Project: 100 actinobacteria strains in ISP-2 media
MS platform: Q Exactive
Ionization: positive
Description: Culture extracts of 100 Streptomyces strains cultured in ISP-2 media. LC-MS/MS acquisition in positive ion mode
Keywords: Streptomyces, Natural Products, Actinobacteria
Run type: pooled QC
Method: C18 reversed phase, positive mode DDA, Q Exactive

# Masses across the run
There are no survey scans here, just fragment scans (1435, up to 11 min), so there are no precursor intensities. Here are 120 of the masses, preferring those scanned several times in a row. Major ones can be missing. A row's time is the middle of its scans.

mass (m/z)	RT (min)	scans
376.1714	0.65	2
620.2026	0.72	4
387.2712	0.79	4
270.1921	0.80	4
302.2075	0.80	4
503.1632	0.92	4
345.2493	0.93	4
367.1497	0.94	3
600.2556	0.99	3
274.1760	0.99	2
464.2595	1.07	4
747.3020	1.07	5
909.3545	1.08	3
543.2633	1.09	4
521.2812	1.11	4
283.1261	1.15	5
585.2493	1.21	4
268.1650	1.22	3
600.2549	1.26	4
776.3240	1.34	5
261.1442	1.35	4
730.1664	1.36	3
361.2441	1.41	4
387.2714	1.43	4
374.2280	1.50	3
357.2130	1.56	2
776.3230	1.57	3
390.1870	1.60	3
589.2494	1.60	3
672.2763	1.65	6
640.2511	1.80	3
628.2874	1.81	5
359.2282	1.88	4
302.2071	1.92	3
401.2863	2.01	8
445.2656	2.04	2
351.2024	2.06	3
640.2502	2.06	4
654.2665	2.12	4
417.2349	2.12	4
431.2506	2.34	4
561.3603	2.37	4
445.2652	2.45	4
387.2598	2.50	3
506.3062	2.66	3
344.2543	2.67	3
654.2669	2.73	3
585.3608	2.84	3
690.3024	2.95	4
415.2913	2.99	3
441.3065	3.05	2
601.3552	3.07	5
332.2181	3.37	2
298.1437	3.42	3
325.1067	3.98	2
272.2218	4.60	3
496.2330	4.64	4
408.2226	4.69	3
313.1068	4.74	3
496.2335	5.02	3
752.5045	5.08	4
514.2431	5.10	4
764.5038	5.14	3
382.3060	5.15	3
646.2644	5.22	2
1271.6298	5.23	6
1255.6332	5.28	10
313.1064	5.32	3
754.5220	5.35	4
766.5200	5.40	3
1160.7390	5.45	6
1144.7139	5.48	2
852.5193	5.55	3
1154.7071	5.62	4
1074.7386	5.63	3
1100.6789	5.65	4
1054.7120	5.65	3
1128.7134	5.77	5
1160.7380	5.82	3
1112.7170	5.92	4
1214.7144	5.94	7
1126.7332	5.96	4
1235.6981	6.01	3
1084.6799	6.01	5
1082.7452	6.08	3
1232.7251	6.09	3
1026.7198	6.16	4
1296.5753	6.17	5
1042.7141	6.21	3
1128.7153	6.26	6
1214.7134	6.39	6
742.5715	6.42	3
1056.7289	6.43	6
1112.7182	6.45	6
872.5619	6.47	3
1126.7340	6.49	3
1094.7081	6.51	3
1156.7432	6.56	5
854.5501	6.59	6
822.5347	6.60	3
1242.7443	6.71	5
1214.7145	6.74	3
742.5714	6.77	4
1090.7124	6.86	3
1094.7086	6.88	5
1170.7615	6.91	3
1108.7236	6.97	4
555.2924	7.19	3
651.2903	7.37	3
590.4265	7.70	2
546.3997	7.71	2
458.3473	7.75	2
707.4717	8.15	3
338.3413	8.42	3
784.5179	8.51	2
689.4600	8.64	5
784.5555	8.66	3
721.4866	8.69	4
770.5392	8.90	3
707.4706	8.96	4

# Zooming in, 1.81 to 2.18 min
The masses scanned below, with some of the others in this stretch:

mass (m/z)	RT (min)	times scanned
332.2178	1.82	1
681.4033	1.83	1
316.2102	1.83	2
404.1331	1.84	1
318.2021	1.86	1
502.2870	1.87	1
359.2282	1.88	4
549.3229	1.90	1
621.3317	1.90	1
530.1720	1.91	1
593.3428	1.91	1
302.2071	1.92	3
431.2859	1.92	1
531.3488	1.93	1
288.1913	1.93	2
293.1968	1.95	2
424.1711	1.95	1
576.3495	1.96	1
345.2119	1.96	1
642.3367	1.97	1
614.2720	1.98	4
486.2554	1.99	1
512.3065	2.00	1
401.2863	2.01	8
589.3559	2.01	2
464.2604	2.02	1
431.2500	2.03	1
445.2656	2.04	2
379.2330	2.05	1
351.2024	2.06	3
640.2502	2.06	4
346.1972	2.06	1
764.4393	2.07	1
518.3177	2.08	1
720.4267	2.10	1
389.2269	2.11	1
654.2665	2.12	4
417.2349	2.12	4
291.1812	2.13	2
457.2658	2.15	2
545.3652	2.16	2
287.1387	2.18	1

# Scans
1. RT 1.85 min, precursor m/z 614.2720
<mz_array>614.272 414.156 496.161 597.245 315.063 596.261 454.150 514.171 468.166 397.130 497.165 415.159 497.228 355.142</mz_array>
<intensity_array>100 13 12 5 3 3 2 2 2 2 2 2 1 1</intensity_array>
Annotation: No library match. Tentative formulas, best first: C31H40N3O10+, score 0.26. Precursor loses NH3 to 597.245, H2O to 596.261.

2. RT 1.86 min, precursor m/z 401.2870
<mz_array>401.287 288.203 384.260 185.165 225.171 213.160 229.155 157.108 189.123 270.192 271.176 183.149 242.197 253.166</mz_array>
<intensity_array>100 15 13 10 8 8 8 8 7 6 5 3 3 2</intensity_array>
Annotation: C18H37N6O4+; most likely C18H36N6O4 as [M+H]+. No structure assigned. This scan alone may not settle the call.
Peaks: 401.287: C18H37N6O4+ (precursor) | 384.260: C18H34N5O4+ (NH3 lost) | 288.203: C12H26N5O3+ | 271.176: C12H23N4O3+ | 270.192: C12H24N5O2+ | 253.166: C12H21N4O2+ | 242.197: C11H24N5O+ | 229.155: C11H21N2O3+ | 225.171: C11H21N4O+ | 213.160: C11H21N2O2+ | 189.123: C8H17N2O3+ | 185.165: C10H21N2O+ | 183.149: C10H19N2O+ | 157.108: C6H13N4O+

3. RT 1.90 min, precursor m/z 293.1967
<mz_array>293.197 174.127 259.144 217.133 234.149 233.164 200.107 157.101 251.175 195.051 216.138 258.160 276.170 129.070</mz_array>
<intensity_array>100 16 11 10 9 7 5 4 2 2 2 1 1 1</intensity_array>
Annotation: Best ion formula, uncertain: C15H25N4O2+.
Peaks: 293.197: C15H25N4O2+ (precursor) | 276.170: C15H22N3O2+ (NH3 lost) | 258.160: C15H20N3O+ (H2O + NH3 lost) | 251.175: C14H23N2O2+ (CH2N2 lost) | 234.149: C14H20NO2+ (CH5N3 lost) | 233.164: C14H21N2O+ (CH4N2O lost) | 217.133: C13H17N2O+ (C2H8N2O lost) | 216.138: C14H18NO+ (CH7N3O lost) | 200.107: C13H14NO+ | 174.127: C12H16N+ | 157.101: C12H13+ | 129.070: C10H9+

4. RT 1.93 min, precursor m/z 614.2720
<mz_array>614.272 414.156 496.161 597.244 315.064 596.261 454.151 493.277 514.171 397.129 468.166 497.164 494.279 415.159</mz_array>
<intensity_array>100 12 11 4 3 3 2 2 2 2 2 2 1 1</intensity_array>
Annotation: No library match. Tentative formulas, best first: C31H40N3O10+, score 0.17. Precursor loses H2O to 596.261.

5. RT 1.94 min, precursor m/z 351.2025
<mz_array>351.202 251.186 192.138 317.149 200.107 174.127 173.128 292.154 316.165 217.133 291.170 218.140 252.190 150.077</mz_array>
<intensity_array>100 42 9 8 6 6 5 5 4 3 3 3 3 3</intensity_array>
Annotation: C17H27N4O4+; most likely C17H26N4O4 as [M+H]+. No structure assigned.
Ranked candidates for C17H26N4O4 [M+H]+: NC(N)=NCCCC(O)C(Cc1ccccc1)NC(=O)CCC(=O)O (in silico), p=0.21 | other, p=0.79
Peaks: 351.202: C17H27N4O4+ (precursor) | 316.165: C17H22N3O3+ (H2O + NH3 lost) | 292.154: C16H22NO4+ (CH5N3 lost) | 291.170: C16H23N2O3+ (CH4N2O lost) | 251.186: C13H23N4O+ | 217.133: C13H17N2O+ | 200.107: C13H14NO+ | 192.138: C12H18NO+ | 174.127: C12H16N+ | 173.128: C8H17N2O2+

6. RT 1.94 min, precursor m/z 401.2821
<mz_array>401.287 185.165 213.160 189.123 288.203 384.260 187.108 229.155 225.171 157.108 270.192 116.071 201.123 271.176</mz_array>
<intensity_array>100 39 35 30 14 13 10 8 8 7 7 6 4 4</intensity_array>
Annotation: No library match. No confident formula. Small ions: 157.108 C6H13N4O+, 116.071 C5H10NO2+.

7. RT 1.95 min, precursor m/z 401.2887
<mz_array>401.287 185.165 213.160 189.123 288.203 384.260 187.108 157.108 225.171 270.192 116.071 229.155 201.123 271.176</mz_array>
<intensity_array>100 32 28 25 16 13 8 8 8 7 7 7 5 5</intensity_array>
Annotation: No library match. Tentative formulas, best first: C21H38N4NaO2+, score 0.12. Small ions: 157.108 C6H13N4O+, 116.071 C5H10NO2+.

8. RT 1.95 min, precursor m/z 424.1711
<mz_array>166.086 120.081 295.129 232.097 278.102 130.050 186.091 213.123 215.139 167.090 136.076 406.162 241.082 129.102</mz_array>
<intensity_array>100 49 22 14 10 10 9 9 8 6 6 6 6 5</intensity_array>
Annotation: C19H26N3O8+; most likely C19H25N3O8 as [M+H]+. No structure assigned. Likely class: Carboxylic acids and derivatives.
Ranked candidates for C19H25N3O8 [M+H]+: NC(CCC(=O)NC(CCC(=O)NC(Cc1ccccc1)C(=O)O)C(=O)O)C(=O)O (in silico), p=0.16 | NC(CCC(=O)NC(CCC(=O)O)C(=O)NC(Cc1ccccc1)C(=O)O)C(=O)O (in silico), p=0.03 | other, p=0.81
Peaks: 406.162: C19H24N3O7+ (H2O lost) | 295.129: C14H19N2O5+ | 278.102: C14H16NO5+ | 241.082: C10H13N2O5+ | 232.097: C13H14NO3+ | 215.139: C10H19N2O3+ | 213.123: C10H17N2O3+ | 186.091: C12H12NO+ | 166.086: C9H12NO2+ | 136.076: C8H10NO+ | 130.050: C5H8NO3+ | 129.102: C6H13N2O+ | 120.081: C8H10N+

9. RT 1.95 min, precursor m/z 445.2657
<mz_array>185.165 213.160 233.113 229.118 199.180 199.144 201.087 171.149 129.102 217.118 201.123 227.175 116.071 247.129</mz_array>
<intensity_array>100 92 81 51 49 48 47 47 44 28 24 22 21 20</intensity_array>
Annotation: C20H37N4O7+; most likely C20H36N4O7 as [M+H]+. No structure assigned.
Peaks: 247.129: C10H19N2O5+ | 233.113: C9H17N2O5+ | 229.118: C10H17N2O4+ | 227.175: C12H23N2O2+ | 217.118: C9H17N2O4+ | 213.160: C11H21N2O2+ | 201.123: C9H17N2O3+ | 201.087: C8H13N2O4+ | 199.180: C11H23N2O+ | 199.144: C10H19N2O2+ | 185.165: C10H21N2O+ | 171.149: C9H19N2O+ | 129.102: C6H13N2O+ | 116.071: C5H10NO2+

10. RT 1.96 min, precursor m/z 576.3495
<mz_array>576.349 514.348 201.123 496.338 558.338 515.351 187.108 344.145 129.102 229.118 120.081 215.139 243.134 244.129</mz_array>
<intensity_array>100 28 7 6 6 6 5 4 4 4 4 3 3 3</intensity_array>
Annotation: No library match. Tentative formulas, best first: C27H50N3O10+, score 0.26. Precursor loses H2O to 558.338. Small ions: 129.102 C6H13N2O+, 120.081 C8H10N+.

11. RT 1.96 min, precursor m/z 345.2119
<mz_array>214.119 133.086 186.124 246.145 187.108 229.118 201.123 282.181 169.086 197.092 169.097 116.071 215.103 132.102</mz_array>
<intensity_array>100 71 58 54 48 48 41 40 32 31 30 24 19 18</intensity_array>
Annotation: C15H29N4O5+; most likely C15H28N4O5 as [M+H]+. No structure assigned. This scan alone may not settle the call.
Peaks: 282.181: C14H24N3O3+ (CH5NO2 lost) | 246.145: C10H20N3O4+ (C5H9NO lost) | 229.118: C10H17N2O4+ | 215.103: C9H15N2O4+ | 214.119: C9H16N3O3+ | 201.123: C9H17N2O3+ | 197.092: C9H13N2O3+ | 187.108: C8H15N2O3+ | 186.124: C8H16N3O2+ | 169.097: C8H13N2O2+ | 169.086: C9H13O3+ | 133.086: C6H13O3+ | 132.102: C6H14NO2+ | 116.071: C5H10NO2+

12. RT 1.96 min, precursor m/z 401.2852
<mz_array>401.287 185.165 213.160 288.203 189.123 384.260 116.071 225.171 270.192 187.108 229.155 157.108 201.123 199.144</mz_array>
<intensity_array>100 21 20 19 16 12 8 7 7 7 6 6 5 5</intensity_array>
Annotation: Tentatively Arg-Ile-Leu, CCC(C)C(NC(=O)C(N)CCCN=C(N)N)C(=O)NC(CC(C)C)C(=O)O or a related isomer (C18H36N6O4, [M+H]+).
Peaks: 401.287: C18H37N6O4+ (precursor) | 384.260: C18H34N5O4+ (NH3 lost) | 288.203: C12H26N5O3+ | 270.192: C12H24N5O2+ | 229.155: C11H21N2O3+ | 225.171: C11H21N4O+ | 213.160: C11H21N2O2+ | 201.123: C9H17N2O3+ | 199.144: C10H19N2O2+ | 189.123: C8H17N2O3+ | 187.108: C8H15N2O3+ | 185.165: C10H21N2O+ | 157.108: C6H13N4O+ | 116.071: C5H10NO2+

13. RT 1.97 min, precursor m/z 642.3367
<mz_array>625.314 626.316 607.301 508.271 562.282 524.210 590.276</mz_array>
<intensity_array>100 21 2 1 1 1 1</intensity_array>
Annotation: Best ion formula, uncertain: C28H46N7O10+. What was isolated is the M+2 isotope of that ion.

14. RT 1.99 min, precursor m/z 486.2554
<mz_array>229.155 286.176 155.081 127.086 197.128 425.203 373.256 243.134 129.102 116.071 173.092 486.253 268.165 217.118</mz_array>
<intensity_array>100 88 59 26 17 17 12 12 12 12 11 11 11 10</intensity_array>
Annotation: C21H36N5O8+; most likely C21H35N5O8 as [M+H]+. No structure assigned. Likely class: Polypeptides.
Peaks: 486.253: C21H36N5O8+ (precursor) | 425.203: C19H29N4O7+ (C2H7NO lost) | 286.176: C13H24N3O4+ | 268.165: C13H22N3O3+ | 243.134: C11H19N2O4+ | 229.155: C11H21N2O3+ | 217.118: C9H17N2O4+ | 197.128: C10H17N2O2+ | 173.092: C7H13N2O3+ | 155.081: C7H11N2O2+ | 129.102: C6H13N2O+ | 127.086: C6H11N2O+ | 116.071: C5H10NO2+

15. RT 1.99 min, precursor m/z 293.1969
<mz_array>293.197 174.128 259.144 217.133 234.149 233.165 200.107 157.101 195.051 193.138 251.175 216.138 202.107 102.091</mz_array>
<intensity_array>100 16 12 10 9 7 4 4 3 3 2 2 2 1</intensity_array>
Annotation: Best ion formula, uncertain: C15H25N4O2+.
Peaks: 293.197: C15H25N4O2+ (precursor) | 251.175: C14H23N2O2+ (CH2N2 lost) | 234.149: C14H20NO2+ (CH5N3 lost) | 233.165: C14H21N2O+ (CH4N2O lost) | 217.133: C13H17N2O+ (C2H8N2O lost) | 216.138: C14H18NO+ (CH7N3O lost) | 200.107: C13H14NO+ | 174.128: C12H16N+ | 157.101: C12H13+ | 102.091: C5H12NO+

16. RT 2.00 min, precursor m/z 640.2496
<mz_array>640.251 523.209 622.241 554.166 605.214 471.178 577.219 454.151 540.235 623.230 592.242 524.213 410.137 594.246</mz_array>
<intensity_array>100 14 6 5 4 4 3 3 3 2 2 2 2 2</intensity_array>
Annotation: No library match. Tentative formulas, best first: C32H38N3O11+, score 0.58. The first would be C32H37N3O11 as [M+H]+. If C32H38N3O11+: assigned ions: 622.241 C32H36N3O10+, 605.214 C32H33N2O10+, 594.246 C31H36N3O9+, 577.219 C31H33N2O9+, 554.166 C28H28NO11+, 523.209 C28H31N2O8+, 454.151 C24H24NO8+. Precursor loses H2O to 622.241, H2O + NH3 to 605.214.

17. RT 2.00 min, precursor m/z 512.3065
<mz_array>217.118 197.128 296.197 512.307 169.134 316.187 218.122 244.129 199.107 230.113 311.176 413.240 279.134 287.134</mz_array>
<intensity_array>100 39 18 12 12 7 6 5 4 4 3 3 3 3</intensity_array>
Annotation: Best ion formula, uncertain: C24H42N5O7+.
Peaks: 512.307: C24H42N5O7+ (precursor) | 316.187: C14H26N3O5+ | 296.197: C15H26N3O3+ | 244.129: C10H18N3O4+ | 230.113: C9H16N3O4+ | 217.118: C9H17N2O4+ | 199.107: C9H15N2O3+ | 197.128: C10H17N2O2+ | 169.134: C9H17N2O+

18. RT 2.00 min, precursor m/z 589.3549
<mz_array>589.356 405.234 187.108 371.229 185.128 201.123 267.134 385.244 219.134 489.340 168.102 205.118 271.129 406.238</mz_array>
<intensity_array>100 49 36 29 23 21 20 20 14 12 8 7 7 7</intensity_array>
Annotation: C26H49N6O9+; most likely C26H48N6O9 as [M+H]+. No structure assigned. Likely class: Fatty Acyls.
Peaks: 589.356: C26H49N6O9+ (precursor) | 489.340: C22H45N6O6+ | 405.234: C17H33N4O7+ | 385.244: C18H33N4O5+ | 371.229: C17H31N4O5+ | 271.129: C12H19N2O5+ | 267.134: C13H19N2O4+ | 219.134: C9H19N2O4+ | 205.118: C8H17N2O4+ | 201.123: C9H17N2O3+ | 187.108: C8H15N2O3+ | 185.128: C9H17N2O2+ | 168.102: C9H14NO2+

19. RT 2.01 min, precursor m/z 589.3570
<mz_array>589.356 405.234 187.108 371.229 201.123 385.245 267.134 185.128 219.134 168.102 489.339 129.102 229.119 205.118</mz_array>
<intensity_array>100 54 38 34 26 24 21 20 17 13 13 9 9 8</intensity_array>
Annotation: C26H49N6O9+; most likely C26H48N6O9 as [M+H]+. No structure assigned. Likely class: Fatty Acyls.
Peaks: 589.356: C26H49N6O9+ (precursor) | 489.339: C22H45N6O6+ | 405.234: C17H33N4O7+ | 385.245: C18H33N4O5+ | 371.229: C17H31N4O5+ | 267.134: C13H19N2O4+ | 219.134: C9H19N2O4+ | 205.118: C8H17N2O4+ | 201.123: C9H17N2O3+ | 187.108: C8H15N2O3+ | 185.128: C9H17N2O2+ | 168.102: C9H14NO2+ | 129.102: C6H13N2O+

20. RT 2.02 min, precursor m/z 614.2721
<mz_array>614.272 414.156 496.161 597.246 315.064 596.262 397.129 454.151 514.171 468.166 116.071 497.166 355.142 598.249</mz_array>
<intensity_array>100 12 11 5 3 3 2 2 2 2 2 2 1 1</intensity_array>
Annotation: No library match. No confident formula. Precursor loses NH3 to 597.246, H2O to 596.262. Small ions: 116.071 C5H10NO2+.

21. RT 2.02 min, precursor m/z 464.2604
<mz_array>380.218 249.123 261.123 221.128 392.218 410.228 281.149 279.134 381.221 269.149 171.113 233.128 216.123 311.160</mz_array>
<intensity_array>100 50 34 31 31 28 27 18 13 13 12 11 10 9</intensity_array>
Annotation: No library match. No confident formula. Precursor loses 3 H2O to 410.228. Small ions: 171.113 C8H15N2O2+.

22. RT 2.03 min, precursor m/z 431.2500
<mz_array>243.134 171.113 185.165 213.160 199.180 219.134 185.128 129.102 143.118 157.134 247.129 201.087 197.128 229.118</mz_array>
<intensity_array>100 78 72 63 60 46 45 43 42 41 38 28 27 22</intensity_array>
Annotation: C19H35N4O7+; most likely C19H34N4O7 as [M+H]+. No structure assigned.
Peaks: 247.129: C10H19N2O5+ | 243.134: C11H19N2O4+ | 229.118: C10H17N2O4+ | 219.134: C9H19N2O4+ | 213.160: C11H21N2O2+ | 201.087: C8H13N2O4+ | 199.180: C11H23N2O+ | 197.128: C10H17N2O2+ | 185.165: C10H21N2O+ | 185.128: C9H17N2O2+ | 171.113: C8H15N2O2+ | 157.134: C8H17N2O+ | 143.118: C7H15N2O+ | 129.102: C6H13N2O+

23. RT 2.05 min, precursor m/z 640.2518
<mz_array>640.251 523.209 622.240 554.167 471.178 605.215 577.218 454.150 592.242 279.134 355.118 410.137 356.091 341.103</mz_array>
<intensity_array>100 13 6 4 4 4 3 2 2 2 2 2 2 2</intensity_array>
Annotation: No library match. No confident formula. Precursor loses H2O to 622.240, H2O + NH3 to 605.215.

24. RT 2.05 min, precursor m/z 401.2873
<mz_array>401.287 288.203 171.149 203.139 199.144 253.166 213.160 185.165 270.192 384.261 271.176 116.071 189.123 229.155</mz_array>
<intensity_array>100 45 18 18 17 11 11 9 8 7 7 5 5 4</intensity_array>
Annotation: [M+H]+ of C18H36N6O4; probably isoleucylleucylarginine, CCC(C)C(N)C(=O)NC(CC(C)C)C(=O)NC(CCCN=C(N)N)C(=O)O or a near isomer. Likely class: Polypeptides.
Peaks: 401.287: C18H37N6O4+ (precursor) | 384.261: C18H34N5O4+ (NH3 lost) | 288.203: C12H26N5O3+ | 271.176: C12H23N4O3+ | 270.192: C12H24N5O2+ | 253.166: C12H21N4O2+ | 229.155: C11H21N2O3+ | 213.160: C11H21N2O2+ | 203.139: C9H19N2O3+ | 199.144: C10H19N2O2+ | 189.123: C8H17N2O3+ | 185.165: C10H21N2O+ | 171.149: C9H19N2O+ | 116.071: C5H10NO2+

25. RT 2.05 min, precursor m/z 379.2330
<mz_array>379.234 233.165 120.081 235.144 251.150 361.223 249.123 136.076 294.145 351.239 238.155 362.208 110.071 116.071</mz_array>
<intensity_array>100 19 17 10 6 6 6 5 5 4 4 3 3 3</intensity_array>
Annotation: The ion is C19H31N4O4+.
Peaks: 379.234: C19H31N4O4+ (precursor) | 362.208: C19H28N3O4+ (NH3 lost) | 361.223: C19H29N4O3+ (H2O lost) | 351.239: C18H31N4O3+ (CO lost) | 294.145: C14H20N3O4+ (C5H11N lost) | 251.150: C12H19N4O2+ | 249.123: C13H17N2O3+ | 238.155: C12H20N3O2+ | 235.144: C13H19N2O2+ | 233.165: C14H21N2O+ | 136.076: C8H10NO+ | 120.081: C8H10N+ | 116.071: C5H10NO2+ | 110.071: C5H8N3+

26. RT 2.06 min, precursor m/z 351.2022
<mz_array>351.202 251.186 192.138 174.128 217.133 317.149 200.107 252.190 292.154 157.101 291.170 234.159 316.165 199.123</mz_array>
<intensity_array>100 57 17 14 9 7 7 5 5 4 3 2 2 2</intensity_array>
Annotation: C17H27N4O4+; most likely C17H26N4O4 as [M+H]+. No structure assigned.
Ranked candidates for C17H26N4O4 [M+H]+: NC(N)=NCCCC(O)C(Cc1ccccc1)NC(=O)CCC(=O)O (in silico), p=0.21 | other, p=0.79
Peaks: 351.202: C17H27N4O4+ (precursor) | 292.154: C16H22NO4+ (CH5N3 lost) | 291.170: C16H23N2O3+ (CH4N2O lost) | 251.186: C13H23N4O+ | 217.133: C13H17N2O+ | 200.107: C13H14NO+ | 192.138: C12H18NO+ | 174.128: C12H16N+ | 157.101: C12H13+

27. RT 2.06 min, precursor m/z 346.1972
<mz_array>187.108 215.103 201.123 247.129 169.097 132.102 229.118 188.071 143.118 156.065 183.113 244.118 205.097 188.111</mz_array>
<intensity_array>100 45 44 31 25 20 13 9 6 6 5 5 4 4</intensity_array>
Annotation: Tentatively Ile-Asp-Val, CCC(C)C(N)C(=O)NC(CC(=O)O)C(=O)NC(C(=O)O)C(C)C or a related isomer (C15H27N3O6, [M+H]+). Likely class: Polypeptides.
Peaks: 247.129: C10H19N2O5+ (C5H9NO lost) | 244.118: C11H18NO5+ | 229.118: C10H17N2O4+ | 215.103: C9H15N2O4+ | 201.123: C9H17N2O3+ | 188.071: C11H10NO2+ | 187.108: C8H15N2O3+ | 183.113: C9H15N2O2+ | 169.097: C8H13N2O2+ | 156.065: C7H10NO3+ | 143.118: C7H15N2O+ | 132.102: C6H14NO2+

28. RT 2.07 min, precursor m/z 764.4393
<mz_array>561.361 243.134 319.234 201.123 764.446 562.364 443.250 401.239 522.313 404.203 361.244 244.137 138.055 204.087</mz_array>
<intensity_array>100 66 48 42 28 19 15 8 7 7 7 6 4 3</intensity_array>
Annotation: C33H62N7O13+; most likely C33H61N7O13 as [M+H]+. No structure assigned.
Peaks: 764.446: C33H62N7O13+ (precursor) | 561.361: C25H49N6O8+ | 522.313: C22H44N5O9+ | 443.250: C20H35N4O7+ | 361.244: C16H33N4O5+ | 319.234: C14H31N4O4+ | 243.134: C11H19N2O4+ | 201.123: C9H17N2O3+ | 138.055: C7H8NO2+

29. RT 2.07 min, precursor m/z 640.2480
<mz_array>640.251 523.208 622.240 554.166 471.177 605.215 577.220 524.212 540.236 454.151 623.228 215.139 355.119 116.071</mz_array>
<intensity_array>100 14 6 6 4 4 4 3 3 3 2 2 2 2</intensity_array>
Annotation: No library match. Tentative formulas, best first: C32H38N3O11+, score 0.12. Small ions: 116.071 C5H10NO2+.

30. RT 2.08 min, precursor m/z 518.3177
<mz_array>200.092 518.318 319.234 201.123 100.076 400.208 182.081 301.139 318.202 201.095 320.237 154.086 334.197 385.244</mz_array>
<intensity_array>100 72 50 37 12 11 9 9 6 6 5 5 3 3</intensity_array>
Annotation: C23H44N5O8+; most likely C23H43N5O8 as [M+H]+. No structure assigned.
Ranked candidates for C23H43N5O8 [M+H]+: NCCCCCN(O)C(=O)CCC(=O)NCCCCCN(O)C(=O)CCC(=O)NCCCCC(=O)O (in silico), p=0.09 | CC(C)C(NC(=O)CCC(=O)N(O)CCCCCNC(=O)CCC(=O)N(O)CCCCCN)C(=O)O (in silico), p=0.08 | other, p=0.83
Peaks: 518.318: C23H44N5O8+ (precursor) | 400.208: C18H30N3O7+ | 319.234: C14H31N4O4+ | 318.202: C14H28N3O5+ | 301.139: C13H21N2O6+ | 201.123: C9H17N2O3+ | 200.092: C9H14NO4+ | 182.081: C9H12NO3+ | 154.086: C8H12NO2+ | 100.076: C5H10NO+

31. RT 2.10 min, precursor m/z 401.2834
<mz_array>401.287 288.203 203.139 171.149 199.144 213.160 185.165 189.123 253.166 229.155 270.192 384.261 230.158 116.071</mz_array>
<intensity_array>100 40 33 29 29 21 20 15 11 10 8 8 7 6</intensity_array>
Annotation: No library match. No confident formula. Small ions: 171.149 C9H19N2O+, 116.071 C5H10NO2+.

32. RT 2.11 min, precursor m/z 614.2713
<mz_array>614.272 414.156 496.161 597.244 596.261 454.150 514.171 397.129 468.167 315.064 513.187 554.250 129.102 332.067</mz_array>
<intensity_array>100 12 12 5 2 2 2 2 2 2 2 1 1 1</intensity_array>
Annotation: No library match. Tentative formulas, best first: C31H40N3O10+, score 0.38; C32H36N7O6+, score 0.16. Precursor loses NH3 to 597.244, H2O to 596.261, C2H4O2 to 554.250. Small ions: 129.102 C6H13N2O+.

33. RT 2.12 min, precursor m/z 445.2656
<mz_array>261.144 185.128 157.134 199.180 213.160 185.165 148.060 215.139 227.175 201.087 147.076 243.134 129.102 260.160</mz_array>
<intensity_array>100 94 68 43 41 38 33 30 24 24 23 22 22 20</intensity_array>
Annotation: C20H37N4O7+; most likely C20H36N4O7 as [M+H]+. No structure assigned.
Peaks: 261.144: C11H21N2O5+ | 260.160: C11H22N3O4+ | 243.134: C11H19N2O4+ | 227.175: C12H23N2O2+ | 215.139: C10H19N2O3+ | 213.160: C11H21N2O2+ | 201.087: C8H13N2O4+ | 199.180: C11H23N2O+ | 185.165: C10H21N2O+ | 185.128: C9H17N2O2+ | 157.134: C8H17N2O+ | 148.060: C5H10NO4+ | 147.076: C5H11N2O3+ | 129.102: C6H13N2O+

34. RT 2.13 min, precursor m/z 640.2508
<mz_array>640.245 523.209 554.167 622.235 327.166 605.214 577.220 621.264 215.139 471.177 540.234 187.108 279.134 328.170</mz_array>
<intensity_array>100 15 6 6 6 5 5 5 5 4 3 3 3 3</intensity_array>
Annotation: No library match. No confident formula. Precursor loses H2O + NH3 to 605.214.

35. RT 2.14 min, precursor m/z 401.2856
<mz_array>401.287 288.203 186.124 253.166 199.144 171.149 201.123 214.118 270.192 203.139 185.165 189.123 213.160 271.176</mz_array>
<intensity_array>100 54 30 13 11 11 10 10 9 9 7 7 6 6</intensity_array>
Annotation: [M+H]+ of C18H36N6O4; probably isoleucylleucylarginine, CCC(C)C(N)C(=O)NC(CC(C)C)C(=O)NC(CCCN=C(N)N)C(=O)O or a near isomer. Likely class: Polypeptides.
Peaks: 401.287: C18H37N6O4+ (precursor) | 288.203: C12H26N5O3+ | 271.176: C12H23N4O3+ | 270.192: C12H24N5O2+ | 253.166: C12H21N4O2+ | 214.118: C9H16N3O3+ | 213.160: C11H21N2O2+ | 203.139: C9H19N2O3+ | 201.123: C9H17N2O3+ | 199.144: C10H19N2O2+ | 189.123: C8H17N2O3+ | 186.124: C8H16N3O2+ | 185.165: C10H21N2O+ | 171.149: C9H19N2O+

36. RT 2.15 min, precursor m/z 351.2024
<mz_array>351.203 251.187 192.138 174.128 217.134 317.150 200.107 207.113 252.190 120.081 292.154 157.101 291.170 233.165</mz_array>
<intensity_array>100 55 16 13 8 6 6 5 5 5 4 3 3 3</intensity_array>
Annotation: C17H27N4O4+; most likely C17H26N4O4 as [M+H]+. No structure assigned.
Ranked candidates for C17H26N4O4 [M+H]+: NC(N)=NCCCC(O)C(Cc1ccccc1)NC(=O)CCC(=O)O (in silico), p=0.21 | other, p=0.79
Peaks: 351.203: C17H27N4O4+ (precursor) | 292.154: C16H22NO4+ (CH5N3 lost) | 291.170: C16H23N2O3+ (CH4N2O lost) | 251.187: C13H23N4O+ | 233.165: C14H21N2O+ | 217.134: C13H17N2O+ | 207.113: C11H15N2O2+ | 200.107: C13H14NO+ | 192.138: C12H18NO+ | 174.128: C12H16N+ | 157.101: C12H13+ | 120.081: C8H10N+

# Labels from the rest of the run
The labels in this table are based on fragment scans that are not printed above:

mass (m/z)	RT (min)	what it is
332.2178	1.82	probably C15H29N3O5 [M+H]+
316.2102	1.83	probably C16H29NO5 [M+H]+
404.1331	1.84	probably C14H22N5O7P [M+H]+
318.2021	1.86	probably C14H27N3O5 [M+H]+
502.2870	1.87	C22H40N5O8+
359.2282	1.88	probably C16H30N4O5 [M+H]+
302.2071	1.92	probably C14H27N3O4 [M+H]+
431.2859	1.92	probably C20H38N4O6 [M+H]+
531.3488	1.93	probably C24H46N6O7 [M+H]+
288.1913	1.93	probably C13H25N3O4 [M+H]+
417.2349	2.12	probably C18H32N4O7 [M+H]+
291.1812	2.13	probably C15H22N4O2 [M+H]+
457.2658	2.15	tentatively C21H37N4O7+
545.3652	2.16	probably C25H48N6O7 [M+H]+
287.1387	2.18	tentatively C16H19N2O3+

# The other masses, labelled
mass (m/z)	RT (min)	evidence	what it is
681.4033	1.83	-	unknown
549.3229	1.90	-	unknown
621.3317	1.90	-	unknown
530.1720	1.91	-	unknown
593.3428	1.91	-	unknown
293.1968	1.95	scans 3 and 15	tentatively C15H25N4O2+
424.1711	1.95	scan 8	probably C19H25N3O8 [M+H]+
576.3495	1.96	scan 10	unknown
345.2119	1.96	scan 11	probably C15H28N4O5 [M+H]+
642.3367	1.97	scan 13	perhaps an isotope peak of C28H46N7O10+
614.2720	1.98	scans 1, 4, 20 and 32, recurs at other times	unknown (perhaps background, or a peak's tail)
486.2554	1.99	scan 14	probably C21H35N5O8 [M+H]+
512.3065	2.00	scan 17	tentatively C24H42N5O7+
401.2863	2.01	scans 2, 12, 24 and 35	likely isoleucylleucylarginine or an isomer, C18H36N6O4 [M+H]+
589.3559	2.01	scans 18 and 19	probably C26H48N6O9 [M+H]+
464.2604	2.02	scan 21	unknown
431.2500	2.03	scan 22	probably C19H34N4O7 [M+H]+
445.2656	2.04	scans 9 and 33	probably C20H36N4O7 [M+H]+
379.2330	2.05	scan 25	C19H31N4O4+
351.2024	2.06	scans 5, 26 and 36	probably C17H26N4O4 [M+H]+
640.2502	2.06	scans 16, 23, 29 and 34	unknown
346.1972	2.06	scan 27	tentatively Ile-Asp-Val or an isomer, C15H27N3O6 [M+H]+
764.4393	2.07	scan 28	probably C33H61N7O13 [M+H]+
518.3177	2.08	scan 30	probably C23H43N5O8 [M+H]+
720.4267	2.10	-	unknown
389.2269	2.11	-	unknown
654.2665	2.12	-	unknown